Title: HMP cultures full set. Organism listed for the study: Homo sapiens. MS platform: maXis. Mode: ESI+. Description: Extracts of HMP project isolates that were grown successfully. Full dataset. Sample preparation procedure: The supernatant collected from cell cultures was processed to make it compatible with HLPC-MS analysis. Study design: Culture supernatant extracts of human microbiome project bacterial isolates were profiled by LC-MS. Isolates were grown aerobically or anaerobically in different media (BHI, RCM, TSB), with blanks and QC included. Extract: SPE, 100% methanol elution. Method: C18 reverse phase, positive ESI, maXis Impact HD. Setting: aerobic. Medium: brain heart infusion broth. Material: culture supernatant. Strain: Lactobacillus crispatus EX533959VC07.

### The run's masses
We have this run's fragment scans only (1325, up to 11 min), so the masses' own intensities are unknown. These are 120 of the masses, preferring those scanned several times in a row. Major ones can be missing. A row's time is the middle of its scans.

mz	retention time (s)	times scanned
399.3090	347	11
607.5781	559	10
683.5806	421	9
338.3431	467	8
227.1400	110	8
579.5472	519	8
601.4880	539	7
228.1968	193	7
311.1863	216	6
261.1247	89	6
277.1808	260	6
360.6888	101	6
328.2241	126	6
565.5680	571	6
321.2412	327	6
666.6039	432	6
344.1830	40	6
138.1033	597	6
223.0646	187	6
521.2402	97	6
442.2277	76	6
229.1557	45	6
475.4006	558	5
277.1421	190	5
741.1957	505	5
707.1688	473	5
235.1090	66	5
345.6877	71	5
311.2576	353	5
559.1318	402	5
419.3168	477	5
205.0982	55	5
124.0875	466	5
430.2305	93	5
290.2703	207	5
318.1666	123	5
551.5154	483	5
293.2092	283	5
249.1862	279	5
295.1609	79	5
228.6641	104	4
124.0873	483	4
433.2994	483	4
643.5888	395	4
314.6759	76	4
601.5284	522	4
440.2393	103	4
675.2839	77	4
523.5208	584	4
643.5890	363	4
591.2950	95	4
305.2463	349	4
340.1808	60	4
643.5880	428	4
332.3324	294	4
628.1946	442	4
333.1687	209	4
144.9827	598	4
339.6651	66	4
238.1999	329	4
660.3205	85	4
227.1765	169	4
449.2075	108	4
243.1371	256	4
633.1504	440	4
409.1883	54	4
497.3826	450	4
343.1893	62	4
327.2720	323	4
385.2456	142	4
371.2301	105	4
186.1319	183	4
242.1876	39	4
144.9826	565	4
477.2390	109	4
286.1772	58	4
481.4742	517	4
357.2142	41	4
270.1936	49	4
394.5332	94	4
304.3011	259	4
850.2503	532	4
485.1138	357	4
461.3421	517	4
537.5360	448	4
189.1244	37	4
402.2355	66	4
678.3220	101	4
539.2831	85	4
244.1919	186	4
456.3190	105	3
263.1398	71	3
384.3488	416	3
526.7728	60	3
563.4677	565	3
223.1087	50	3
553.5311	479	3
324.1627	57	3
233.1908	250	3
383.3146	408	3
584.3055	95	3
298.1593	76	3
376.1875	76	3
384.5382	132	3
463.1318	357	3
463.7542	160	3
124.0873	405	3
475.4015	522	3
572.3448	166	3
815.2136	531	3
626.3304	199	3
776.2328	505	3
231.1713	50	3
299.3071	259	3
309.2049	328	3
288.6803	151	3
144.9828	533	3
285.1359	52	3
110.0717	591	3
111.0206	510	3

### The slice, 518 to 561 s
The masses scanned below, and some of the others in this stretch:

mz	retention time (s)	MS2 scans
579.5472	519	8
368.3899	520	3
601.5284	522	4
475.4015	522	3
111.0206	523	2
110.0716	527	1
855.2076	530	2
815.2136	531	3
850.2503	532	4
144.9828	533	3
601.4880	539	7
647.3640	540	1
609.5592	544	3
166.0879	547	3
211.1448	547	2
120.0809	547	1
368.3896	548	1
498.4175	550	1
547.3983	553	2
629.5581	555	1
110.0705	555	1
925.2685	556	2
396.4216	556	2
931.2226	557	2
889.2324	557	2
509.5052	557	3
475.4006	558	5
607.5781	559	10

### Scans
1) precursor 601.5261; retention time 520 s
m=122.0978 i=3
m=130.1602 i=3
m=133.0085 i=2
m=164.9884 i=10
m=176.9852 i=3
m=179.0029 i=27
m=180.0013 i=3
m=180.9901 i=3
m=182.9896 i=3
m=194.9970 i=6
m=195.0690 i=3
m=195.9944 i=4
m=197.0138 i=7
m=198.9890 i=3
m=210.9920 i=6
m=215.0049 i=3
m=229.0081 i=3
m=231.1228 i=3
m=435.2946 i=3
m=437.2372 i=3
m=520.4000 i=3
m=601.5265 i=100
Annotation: Ion formula probably C36H70N2NaO3+. This ion alone may not settle the call.

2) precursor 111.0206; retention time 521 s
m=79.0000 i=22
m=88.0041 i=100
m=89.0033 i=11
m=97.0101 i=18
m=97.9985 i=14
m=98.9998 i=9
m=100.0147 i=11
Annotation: Ion formula probably C2H8O3P+. This scan alone may not settle the call. Some main peaks are unassigned, so the spectrum may be mixed.

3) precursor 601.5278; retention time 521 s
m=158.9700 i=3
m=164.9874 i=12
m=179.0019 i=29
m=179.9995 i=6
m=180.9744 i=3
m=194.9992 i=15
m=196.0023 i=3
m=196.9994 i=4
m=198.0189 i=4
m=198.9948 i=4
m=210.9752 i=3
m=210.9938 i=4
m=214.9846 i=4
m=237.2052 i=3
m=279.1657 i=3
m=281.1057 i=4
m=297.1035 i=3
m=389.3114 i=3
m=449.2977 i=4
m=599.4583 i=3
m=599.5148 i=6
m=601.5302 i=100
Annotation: Ion formula probably C36H70N2NaO3+. This ion alone may not settle the call.

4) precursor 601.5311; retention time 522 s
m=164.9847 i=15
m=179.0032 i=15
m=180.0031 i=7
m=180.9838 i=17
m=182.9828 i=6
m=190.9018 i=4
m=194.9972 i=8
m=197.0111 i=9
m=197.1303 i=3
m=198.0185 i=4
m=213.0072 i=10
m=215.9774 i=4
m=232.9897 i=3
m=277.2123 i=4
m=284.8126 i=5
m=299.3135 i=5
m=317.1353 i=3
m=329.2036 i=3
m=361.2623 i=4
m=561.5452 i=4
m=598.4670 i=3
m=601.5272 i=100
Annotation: Ion formula probably C36H70N2NaO3+. This ion alone may not settle the call.

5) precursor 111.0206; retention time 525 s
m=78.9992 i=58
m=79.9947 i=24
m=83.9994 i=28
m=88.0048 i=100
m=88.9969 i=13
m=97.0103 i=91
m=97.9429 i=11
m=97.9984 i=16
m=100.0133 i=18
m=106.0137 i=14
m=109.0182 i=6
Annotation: Ion formula probably C2H8O3P+. This scan alone may not settle the call. Some main peaks are unassigned, so the spectrum may be mixed.

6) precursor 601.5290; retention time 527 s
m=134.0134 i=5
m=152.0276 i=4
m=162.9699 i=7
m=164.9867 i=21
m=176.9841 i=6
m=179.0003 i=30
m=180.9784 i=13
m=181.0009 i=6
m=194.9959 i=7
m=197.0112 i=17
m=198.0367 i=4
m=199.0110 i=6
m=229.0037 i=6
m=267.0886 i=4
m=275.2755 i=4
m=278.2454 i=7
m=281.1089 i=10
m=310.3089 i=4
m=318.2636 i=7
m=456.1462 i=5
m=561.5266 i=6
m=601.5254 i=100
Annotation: Ion formula probably C36H70N2NaO3+. This ion alone may not settle the call.

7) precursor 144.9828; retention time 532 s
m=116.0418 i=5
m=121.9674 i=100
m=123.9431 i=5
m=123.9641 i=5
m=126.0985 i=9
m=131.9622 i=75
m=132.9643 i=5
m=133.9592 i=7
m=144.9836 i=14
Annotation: Likely inorganic or metal-containing ion. Confidence 0.80.

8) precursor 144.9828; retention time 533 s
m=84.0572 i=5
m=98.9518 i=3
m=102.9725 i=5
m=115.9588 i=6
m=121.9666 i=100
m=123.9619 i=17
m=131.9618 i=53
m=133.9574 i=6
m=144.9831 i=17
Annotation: Likely inorganic or metal-containing ion. Confidence 0.80.

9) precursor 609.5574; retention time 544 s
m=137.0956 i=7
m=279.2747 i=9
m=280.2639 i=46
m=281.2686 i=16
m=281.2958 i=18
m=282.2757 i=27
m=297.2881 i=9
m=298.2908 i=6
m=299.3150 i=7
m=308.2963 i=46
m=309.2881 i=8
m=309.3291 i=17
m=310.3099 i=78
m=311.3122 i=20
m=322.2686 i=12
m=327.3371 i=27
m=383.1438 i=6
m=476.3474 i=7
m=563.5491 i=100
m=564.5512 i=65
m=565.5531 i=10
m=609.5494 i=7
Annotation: Losses from the precursor: CH2O2 to 563.5491. Formula candidates: C37H73N2O4+ 0.71. The first would be C37H72N2O4 as [M+H]+. If C37H73N2O4+: assigned product ions: 563.5491 C36H71N2O2+, 327.3371 C20H43N2O+, 310.3099 C20H40NO+, 309.3291 C20H41N2+, 308.2963 C20H38NO+, 281.2958 C18H37N2+, 280.2639 C18H34NO+, 137.0956 C9H13O+.

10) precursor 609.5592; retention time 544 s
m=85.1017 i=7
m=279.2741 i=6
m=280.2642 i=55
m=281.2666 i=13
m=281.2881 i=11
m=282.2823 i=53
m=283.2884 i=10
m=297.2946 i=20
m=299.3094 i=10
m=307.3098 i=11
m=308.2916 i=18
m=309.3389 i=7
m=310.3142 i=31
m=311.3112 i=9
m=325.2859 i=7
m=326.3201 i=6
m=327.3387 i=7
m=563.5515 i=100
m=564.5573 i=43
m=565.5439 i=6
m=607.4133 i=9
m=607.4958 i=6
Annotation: Ion formula probably C37H73N2O4+. Confidence 0.59.
Peak formulas, by exact mass: 563.5515 C36H71N2O2+ (loss of CH2O2); 327.3387 C20H43N2O+; 325.2859 C19H37N2O2+; 307.3098 C20H39N2+; 280.2642 C18H34NO+; 85.1017 C6H13+

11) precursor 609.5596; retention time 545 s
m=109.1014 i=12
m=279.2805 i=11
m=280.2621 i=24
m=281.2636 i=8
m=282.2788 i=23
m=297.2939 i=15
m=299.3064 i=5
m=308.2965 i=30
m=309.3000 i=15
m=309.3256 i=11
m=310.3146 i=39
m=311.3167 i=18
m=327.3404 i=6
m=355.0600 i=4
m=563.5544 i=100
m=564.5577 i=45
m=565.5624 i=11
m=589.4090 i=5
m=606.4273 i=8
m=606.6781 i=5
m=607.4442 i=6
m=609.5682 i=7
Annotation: Losses from the precursor: CH2O2 to 563.5544. By mass alone: 109.1014 C8H13+.

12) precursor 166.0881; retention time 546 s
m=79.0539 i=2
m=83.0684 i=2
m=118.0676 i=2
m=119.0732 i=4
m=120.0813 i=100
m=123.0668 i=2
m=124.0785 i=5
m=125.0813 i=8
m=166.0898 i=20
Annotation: Ion C9H12NO2+, likely [M+H]+ of C9H11NO2; structure open. Confidence 0.92.
Chance of each structure for C9H11NO2 [M+H]+: 13% Phenylalanine, NC(Cc1ccccc1)C(=O)O; 87% other
Peak formulas, by exact mass: 120.0813 C8H10N+ (loss of CH2O2)

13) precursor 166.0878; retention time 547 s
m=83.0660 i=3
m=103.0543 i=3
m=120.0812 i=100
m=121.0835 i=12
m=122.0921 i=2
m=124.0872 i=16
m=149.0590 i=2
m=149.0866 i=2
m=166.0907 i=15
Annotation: Tentatively Phenylalanine, NC(Cc1ccccc1)C(=O)O (C9H11NO2, [M+H]+). This scan alone may not settle the call. Confidence 0.61.
Chance of each structure for C9H11NO2 [M+H]+: 61% Phenylalanine, NC(Cc1ccccc1)C(=O)O; 39% other
Peak formulas, by exact mass: 120.0812 C8H10N+ (loss of CH2O2)

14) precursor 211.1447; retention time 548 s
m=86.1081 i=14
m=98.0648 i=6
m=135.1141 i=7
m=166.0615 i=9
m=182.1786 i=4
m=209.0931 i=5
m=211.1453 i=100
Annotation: Ion C11H19N2O2+, likely [M+H]+ of C11H18N2O2; structure open.

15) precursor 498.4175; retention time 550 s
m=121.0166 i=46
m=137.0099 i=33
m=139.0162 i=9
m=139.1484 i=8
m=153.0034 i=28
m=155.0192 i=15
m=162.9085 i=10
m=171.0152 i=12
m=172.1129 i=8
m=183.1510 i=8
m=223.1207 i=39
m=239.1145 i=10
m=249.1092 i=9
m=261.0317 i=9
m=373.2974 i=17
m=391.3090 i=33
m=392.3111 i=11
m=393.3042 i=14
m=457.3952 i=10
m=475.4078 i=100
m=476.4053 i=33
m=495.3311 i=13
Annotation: By mass alone: 172.1129 C12H14N+, 139.1484 C10H19+.

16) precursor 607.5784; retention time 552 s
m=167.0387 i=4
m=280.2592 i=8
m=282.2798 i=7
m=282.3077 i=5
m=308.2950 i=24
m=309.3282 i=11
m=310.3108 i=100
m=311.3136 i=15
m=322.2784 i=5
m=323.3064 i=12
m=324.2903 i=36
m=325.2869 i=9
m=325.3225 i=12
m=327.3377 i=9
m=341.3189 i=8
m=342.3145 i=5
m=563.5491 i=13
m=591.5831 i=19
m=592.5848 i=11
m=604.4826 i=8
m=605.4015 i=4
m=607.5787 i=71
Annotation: Ion C38H75N2O3+, likely [M+H]+ of C38H74N2O3; structure open. Confidence 0.83.
Peak formulas, by exact mass: 607.5787 C38H75N2O3+ (precursor); 563.5491 C36H71N2O2+ (loss of C2H4O); 341.3189 C20H41N2O2+; 327.3377 C20H43N2O+; 325.3225 C20H41N2O+; 325.2869 C19H37N2O2+; 324.2903 C20H38NO2+; 323.3064 C20H39N2O+; 310.3108 C20H40NO+; 309.3282 C20H41N2+; 308.2950 C20H38NO+; 282.2798 C18H36NO+

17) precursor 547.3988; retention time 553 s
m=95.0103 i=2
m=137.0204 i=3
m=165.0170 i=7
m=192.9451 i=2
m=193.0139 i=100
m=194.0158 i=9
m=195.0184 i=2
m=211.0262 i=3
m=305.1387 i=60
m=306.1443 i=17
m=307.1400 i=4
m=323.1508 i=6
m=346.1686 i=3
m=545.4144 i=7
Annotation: Ion C33H55O6+, likely [M+H]+ of C33H54O6; structure open. Confidence 0.94. Likely class: Benzene and substituted derivatives.
Chance of each structure for C33H54O6 [M+H]+: 27% Tris(2-ethylhexyl)trimellitate, CCCCC(CC)COC(=O)c1ccc(C(=O)OCC(CC)CCCC)c(C(=O)OCC(CC)CCCC)c1; 19% trioctyl benzene-1,2,4-tricarboxylate, CCCCCCCCOC(=O)c1ccc(C(=O)OCCCCCCCC)c(C(=O)OCCCCCCCC)c1; 5% tris(6-methylheptyl) benzene-1,2,4-tricarboxylate, CC(C)CCCCCOC(=O)c1ccc(C(=O)OCCCCCC(C)C)c(C(=O)OCCCCCC(C)C)c1; 4% trioctan-2-yl benzene-1,2,4-tricarboxylate, CCCCCCC(C)OC(=O)c1ccc(C(=O)OC(C)CCCCCC)c(C(=O)OC(C)CCCCCC)c1; 45% other
Peak formulas, by exact mass: 323.1508 C17H23O6+; 305.1387 C17H21O5+; 193.0139 C9H5O5+

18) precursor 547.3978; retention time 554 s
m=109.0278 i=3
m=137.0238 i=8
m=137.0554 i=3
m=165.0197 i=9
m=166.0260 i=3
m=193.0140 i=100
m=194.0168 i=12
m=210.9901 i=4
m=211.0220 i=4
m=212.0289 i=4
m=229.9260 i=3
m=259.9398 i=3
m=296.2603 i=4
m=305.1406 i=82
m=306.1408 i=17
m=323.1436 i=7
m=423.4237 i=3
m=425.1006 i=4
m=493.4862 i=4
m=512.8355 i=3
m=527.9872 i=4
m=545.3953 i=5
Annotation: Ion C33H55O6+, likely [M+H]+ of C33H54O6; structure open. Confidence 0.94. Likely class: Benzene and substituted derivatives.
Chance of each structure for C33H54O6 [M+H]+: 27% Tris(2-ethylhexyl)trimellitate, CCCCC(CC)COC(=O)c1ccc(C(=O)OCC(CC)CCCC)c(C(=O)OCC(CC)CCCC)c1; 19% trioctyl benzene-1,2,4-tricarboxylate, CCCCCCCCOC(=O)c1ccc(C(=O)OCCCCCCCC)c(C(=O)OCCCCCCCC)c1; 5% tris(6-methylheptyl) benzene-1,2,4-tricarboxylate, CC(C)CCCCCOC(=O)c1ccc(C(=O)OCCCCCC(C)C)c(C(=O)OCCCCCC(C)C)c1; 4% trioctan-2-yl benzene-1,2,4-tricarboxylate, CCCCCCC(C)OC(=O)c1ccc(C(=O)OC(C)CCCCCC)c(C(=O)OC(C)CCCCCC)c1; 45% other
Peak formulas, by exact mass: 305.1406 C17H21O5+; 193.0140 C9H5O5+; 165.0197 C8H5O4+; 137.0238 C7H5O3+

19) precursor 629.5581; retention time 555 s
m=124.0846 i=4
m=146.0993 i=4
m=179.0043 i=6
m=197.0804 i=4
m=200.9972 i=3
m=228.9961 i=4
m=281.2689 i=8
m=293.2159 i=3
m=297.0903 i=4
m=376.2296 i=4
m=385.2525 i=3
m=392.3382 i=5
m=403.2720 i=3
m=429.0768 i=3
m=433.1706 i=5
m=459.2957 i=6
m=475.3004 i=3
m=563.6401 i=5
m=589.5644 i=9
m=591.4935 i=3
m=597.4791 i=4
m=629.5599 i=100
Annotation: Elutes with scan 16, and the two masses fit one molecule, C38H74N2O3, as [M+H]+ there and [M+Na]+ here. The ion is then C38H74N2NaO3+.

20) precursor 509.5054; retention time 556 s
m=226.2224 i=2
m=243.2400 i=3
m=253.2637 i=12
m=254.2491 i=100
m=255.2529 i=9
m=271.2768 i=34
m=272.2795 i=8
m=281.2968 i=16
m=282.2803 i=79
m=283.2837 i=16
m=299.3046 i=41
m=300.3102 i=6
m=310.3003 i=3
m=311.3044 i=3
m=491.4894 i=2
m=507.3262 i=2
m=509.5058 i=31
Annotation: Ion C32H65N2O2+, likely [M+H]+ of C32H64N2O2; structure open. Confidence 0.93. Likely class: Fatty Acyls.
Chance of each structure for C32H64N2O2 [M+H]+: 50% N-[2-(tetradecanoylamino)ethyl]hexadecanamide, CCCCCCCCCCCCCCCC(=O)NCCNC(=O)CCCCCCCCCCCCC; 50% other
Peak formulas, by exact mass: 509.5058 C32H65N2O2+ (precursor); 299.3046 C18H39N2O+; 282.2803 C18H36NO+; 281.2968 C18H37N2+; 271.2768 C16H35N2O+; 254.2491 C16H32NO+; 253.2637 C16H33N2+

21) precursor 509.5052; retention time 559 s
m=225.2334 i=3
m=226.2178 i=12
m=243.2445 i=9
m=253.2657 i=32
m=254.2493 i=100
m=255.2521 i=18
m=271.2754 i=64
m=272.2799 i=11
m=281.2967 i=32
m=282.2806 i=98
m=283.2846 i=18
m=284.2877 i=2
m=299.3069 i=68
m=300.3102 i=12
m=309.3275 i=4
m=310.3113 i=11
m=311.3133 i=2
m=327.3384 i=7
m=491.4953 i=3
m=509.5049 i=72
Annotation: [M+H]+ of C32H64N2O2; a weak lead is N-[2-(tetradecanoylamino)ethyl]hexadecanamide, CCCCCCCCCCCCCCCC(=O)NCCNC(=O)CCCCCCCCCCCCC or something close to it. Confidence 0.50.
Peak formulas, by exact mass: 509.5049 C32H65N2O2+ (precursor); 327.3384 C20H43N2O+; 310.3113 C20H40NO+; 309.3275 C20H41N2+; 299.3069 C18H39N2O+; 282.2806 C18H36NO+; 281.2967 C18H37N2+; 271.2754 C16H35N2O+; 254.2493 C16H32NO+; 253.2657 C16H33N2+; 243.2445 C14H31N2O+; 226.2178 C14H28NO+

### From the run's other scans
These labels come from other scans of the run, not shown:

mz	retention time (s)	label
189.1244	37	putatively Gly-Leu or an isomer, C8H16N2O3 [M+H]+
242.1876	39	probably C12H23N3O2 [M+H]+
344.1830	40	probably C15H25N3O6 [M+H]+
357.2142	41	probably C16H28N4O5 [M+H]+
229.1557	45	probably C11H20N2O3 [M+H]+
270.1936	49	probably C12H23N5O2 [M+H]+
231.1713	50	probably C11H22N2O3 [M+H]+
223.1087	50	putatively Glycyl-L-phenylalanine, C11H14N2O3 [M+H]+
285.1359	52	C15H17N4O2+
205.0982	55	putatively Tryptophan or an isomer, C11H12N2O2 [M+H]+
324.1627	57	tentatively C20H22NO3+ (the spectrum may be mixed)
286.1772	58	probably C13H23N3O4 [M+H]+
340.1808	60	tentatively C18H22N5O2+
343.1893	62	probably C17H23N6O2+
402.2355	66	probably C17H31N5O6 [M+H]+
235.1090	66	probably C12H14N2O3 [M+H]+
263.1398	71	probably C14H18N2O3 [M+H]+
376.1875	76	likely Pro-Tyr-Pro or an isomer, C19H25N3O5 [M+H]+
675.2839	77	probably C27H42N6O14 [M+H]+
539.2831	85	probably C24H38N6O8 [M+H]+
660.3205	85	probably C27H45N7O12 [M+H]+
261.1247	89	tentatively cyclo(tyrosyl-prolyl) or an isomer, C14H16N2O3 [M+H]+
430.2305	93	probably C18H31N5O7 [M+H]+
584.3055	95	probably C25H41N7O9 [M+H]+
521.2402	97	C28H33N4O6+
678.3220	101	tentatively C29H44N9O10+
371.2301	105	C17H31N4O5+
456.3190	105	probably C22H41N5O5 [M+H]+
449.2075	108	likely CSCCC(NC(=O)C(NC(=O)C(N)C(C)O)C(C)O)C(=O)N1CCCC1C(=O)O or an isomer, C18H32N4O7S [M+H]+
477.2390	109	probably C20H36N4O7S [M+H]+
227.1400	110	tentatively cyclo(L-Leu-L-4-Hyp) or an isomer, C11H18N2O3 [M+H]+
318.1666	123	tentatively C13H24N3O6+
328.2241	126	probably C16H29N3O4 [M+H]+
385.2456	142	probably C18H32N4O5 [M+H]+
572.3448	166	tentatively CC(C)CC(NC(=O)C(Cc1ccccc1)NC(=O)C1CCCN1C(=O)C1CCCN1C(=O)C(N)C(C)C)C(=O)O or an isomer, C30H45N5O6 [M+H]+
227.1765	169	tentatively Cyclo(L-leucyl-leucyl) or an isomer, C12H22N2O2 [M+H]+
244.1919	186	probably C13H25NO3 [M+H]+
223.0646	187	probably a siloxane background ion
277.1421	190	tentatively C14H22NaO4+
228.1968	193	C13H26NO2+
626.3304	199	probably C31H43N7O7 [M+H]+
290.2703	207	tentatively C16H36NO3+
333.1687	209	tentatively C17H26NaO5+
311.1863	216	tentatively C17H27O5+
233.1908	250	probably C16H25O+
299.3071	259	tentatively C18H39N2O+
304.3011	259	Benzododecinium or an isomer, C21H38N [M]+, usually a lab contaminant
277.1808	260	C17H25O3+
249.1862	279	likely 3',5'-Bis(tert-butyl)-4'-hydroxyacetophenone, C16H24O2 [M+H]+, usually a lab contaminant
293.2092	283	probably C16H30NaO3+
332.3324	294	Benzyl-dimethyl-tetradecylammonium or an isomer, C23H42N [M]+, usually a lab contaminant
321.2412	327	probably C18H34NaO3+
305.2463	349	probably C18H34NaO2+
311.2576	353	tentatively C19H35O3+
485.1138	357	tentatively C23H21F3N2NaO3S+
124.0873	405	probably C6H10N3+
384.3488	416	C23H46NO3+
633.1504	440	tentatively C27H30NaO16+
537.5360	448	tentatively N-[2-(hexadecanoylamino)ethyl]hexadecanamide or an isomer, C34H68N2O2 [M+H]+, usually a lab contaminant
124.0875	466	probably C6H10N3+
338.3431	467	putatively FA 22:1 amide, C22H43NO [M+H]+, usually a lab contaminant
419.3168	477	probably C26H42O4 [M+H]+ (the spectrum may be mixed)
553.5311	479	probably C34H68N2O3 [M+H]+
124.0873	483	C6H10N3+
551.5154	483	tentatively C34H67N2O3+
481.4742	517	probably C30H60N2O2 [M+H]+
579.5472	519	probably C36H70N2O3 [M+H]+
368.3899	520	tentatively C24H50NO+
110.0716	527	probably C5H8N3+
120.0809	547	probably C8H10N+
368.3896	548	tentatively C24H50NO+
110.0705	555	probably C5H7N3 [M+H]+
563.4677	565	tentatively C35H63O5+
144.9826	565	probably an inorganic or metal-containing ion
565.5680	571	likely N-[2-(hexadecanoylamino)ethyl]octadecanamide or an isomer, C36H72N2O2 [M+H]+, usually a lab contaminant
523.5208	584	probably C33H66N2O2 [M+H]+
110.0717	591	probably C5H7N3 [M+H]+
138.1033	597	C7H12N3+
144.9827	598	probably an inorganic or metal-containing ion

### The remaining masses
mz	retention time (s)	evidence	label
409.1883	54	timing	probably [2M+H]+ of the molecule that gives 205.0982 (putatively Tryptophan or an isomer)
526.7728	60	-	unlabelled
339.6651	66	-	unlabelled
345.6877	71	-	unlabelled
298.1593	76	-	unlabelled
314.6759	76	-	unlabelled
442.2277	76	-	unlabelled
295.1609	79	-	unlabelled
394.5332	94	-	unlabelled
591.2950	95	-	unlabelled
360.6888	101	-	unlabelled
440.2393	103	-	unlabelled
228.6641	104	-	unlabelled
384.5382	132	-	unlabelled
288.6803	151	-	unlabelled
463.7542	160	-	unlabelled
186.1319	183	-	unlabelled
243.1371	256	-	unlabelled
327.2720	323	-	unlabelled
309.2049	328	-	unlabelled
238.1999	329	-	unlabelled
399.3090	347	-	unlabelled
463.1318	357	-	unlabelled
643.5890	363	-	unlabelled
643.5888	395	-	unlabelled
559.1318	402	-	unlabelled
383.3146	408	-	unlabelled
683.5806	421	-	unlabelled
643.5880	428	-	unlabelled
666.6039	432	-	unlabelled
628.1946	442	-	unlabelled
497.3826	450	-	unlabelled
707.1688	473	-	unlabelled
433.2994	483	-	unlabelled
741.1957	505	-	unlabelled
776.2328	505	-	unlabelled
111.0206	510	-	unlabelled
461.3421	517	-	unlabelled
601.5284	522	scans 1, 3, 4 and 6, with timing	probably [M+Na]+ of the molecule that gives 579.5472 (C36H70N2O3)
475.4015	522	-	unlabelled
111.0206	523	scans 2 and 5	tentatively C2H8O3P+ (the spectrum may be mixed)
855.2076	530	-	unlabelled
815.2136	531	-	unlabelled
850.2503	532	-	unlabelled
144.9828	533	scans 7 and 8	probably an inorganic or metal-containing ion
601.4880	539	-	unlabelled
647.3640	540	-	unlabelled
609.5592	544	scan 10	tentatively C37H73N2O4+
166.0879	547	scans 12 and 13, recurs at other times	tentatively Phenylalanine, C9H11NO2 [M+H]+ (perhaps background, or a peak's tail)
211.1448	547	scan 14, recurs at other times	probably C11H18N2O2 [M+H]+ (perhaps background, or a peak's tail)
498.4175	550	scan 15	unlabelled
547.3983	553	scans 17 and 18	probably C33H54O6 [M+H]+
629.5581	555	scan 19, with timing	probably [M+Na]+ of the molecule that gives 607.5781 (C38H74N2O3)
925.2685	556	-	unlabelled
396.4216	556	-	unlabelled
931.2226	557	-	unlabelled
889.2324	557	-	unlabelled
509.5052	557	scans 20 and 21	tentatively N-[2-(tetradecanoylamino)ethyl]hexadecanamide or an isomer, C32H64N2O2 [M+H]+, usually a lab contaminant
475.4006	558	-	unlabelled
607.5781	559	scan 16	probably C38H74N2O3 [M+H]+

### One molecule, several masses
- At 55 s, 2 masses probably come from one molecule, putatively Tryptophan or an isomer (C11H12N2O2): 205.0982 [M+H]+ and 409.1883 [2M+H]+.
- At 519 s, 2 masses probably come from one molecule, C36H70N2O3: 579.5472 [M+H]+ and 601.5284 [M+Na]+.
- At 559 s, 2 masses probably come from one molecule, C38H74N2O3: 607.5781 [M+H]+ and 629.5581 [M+Na]+.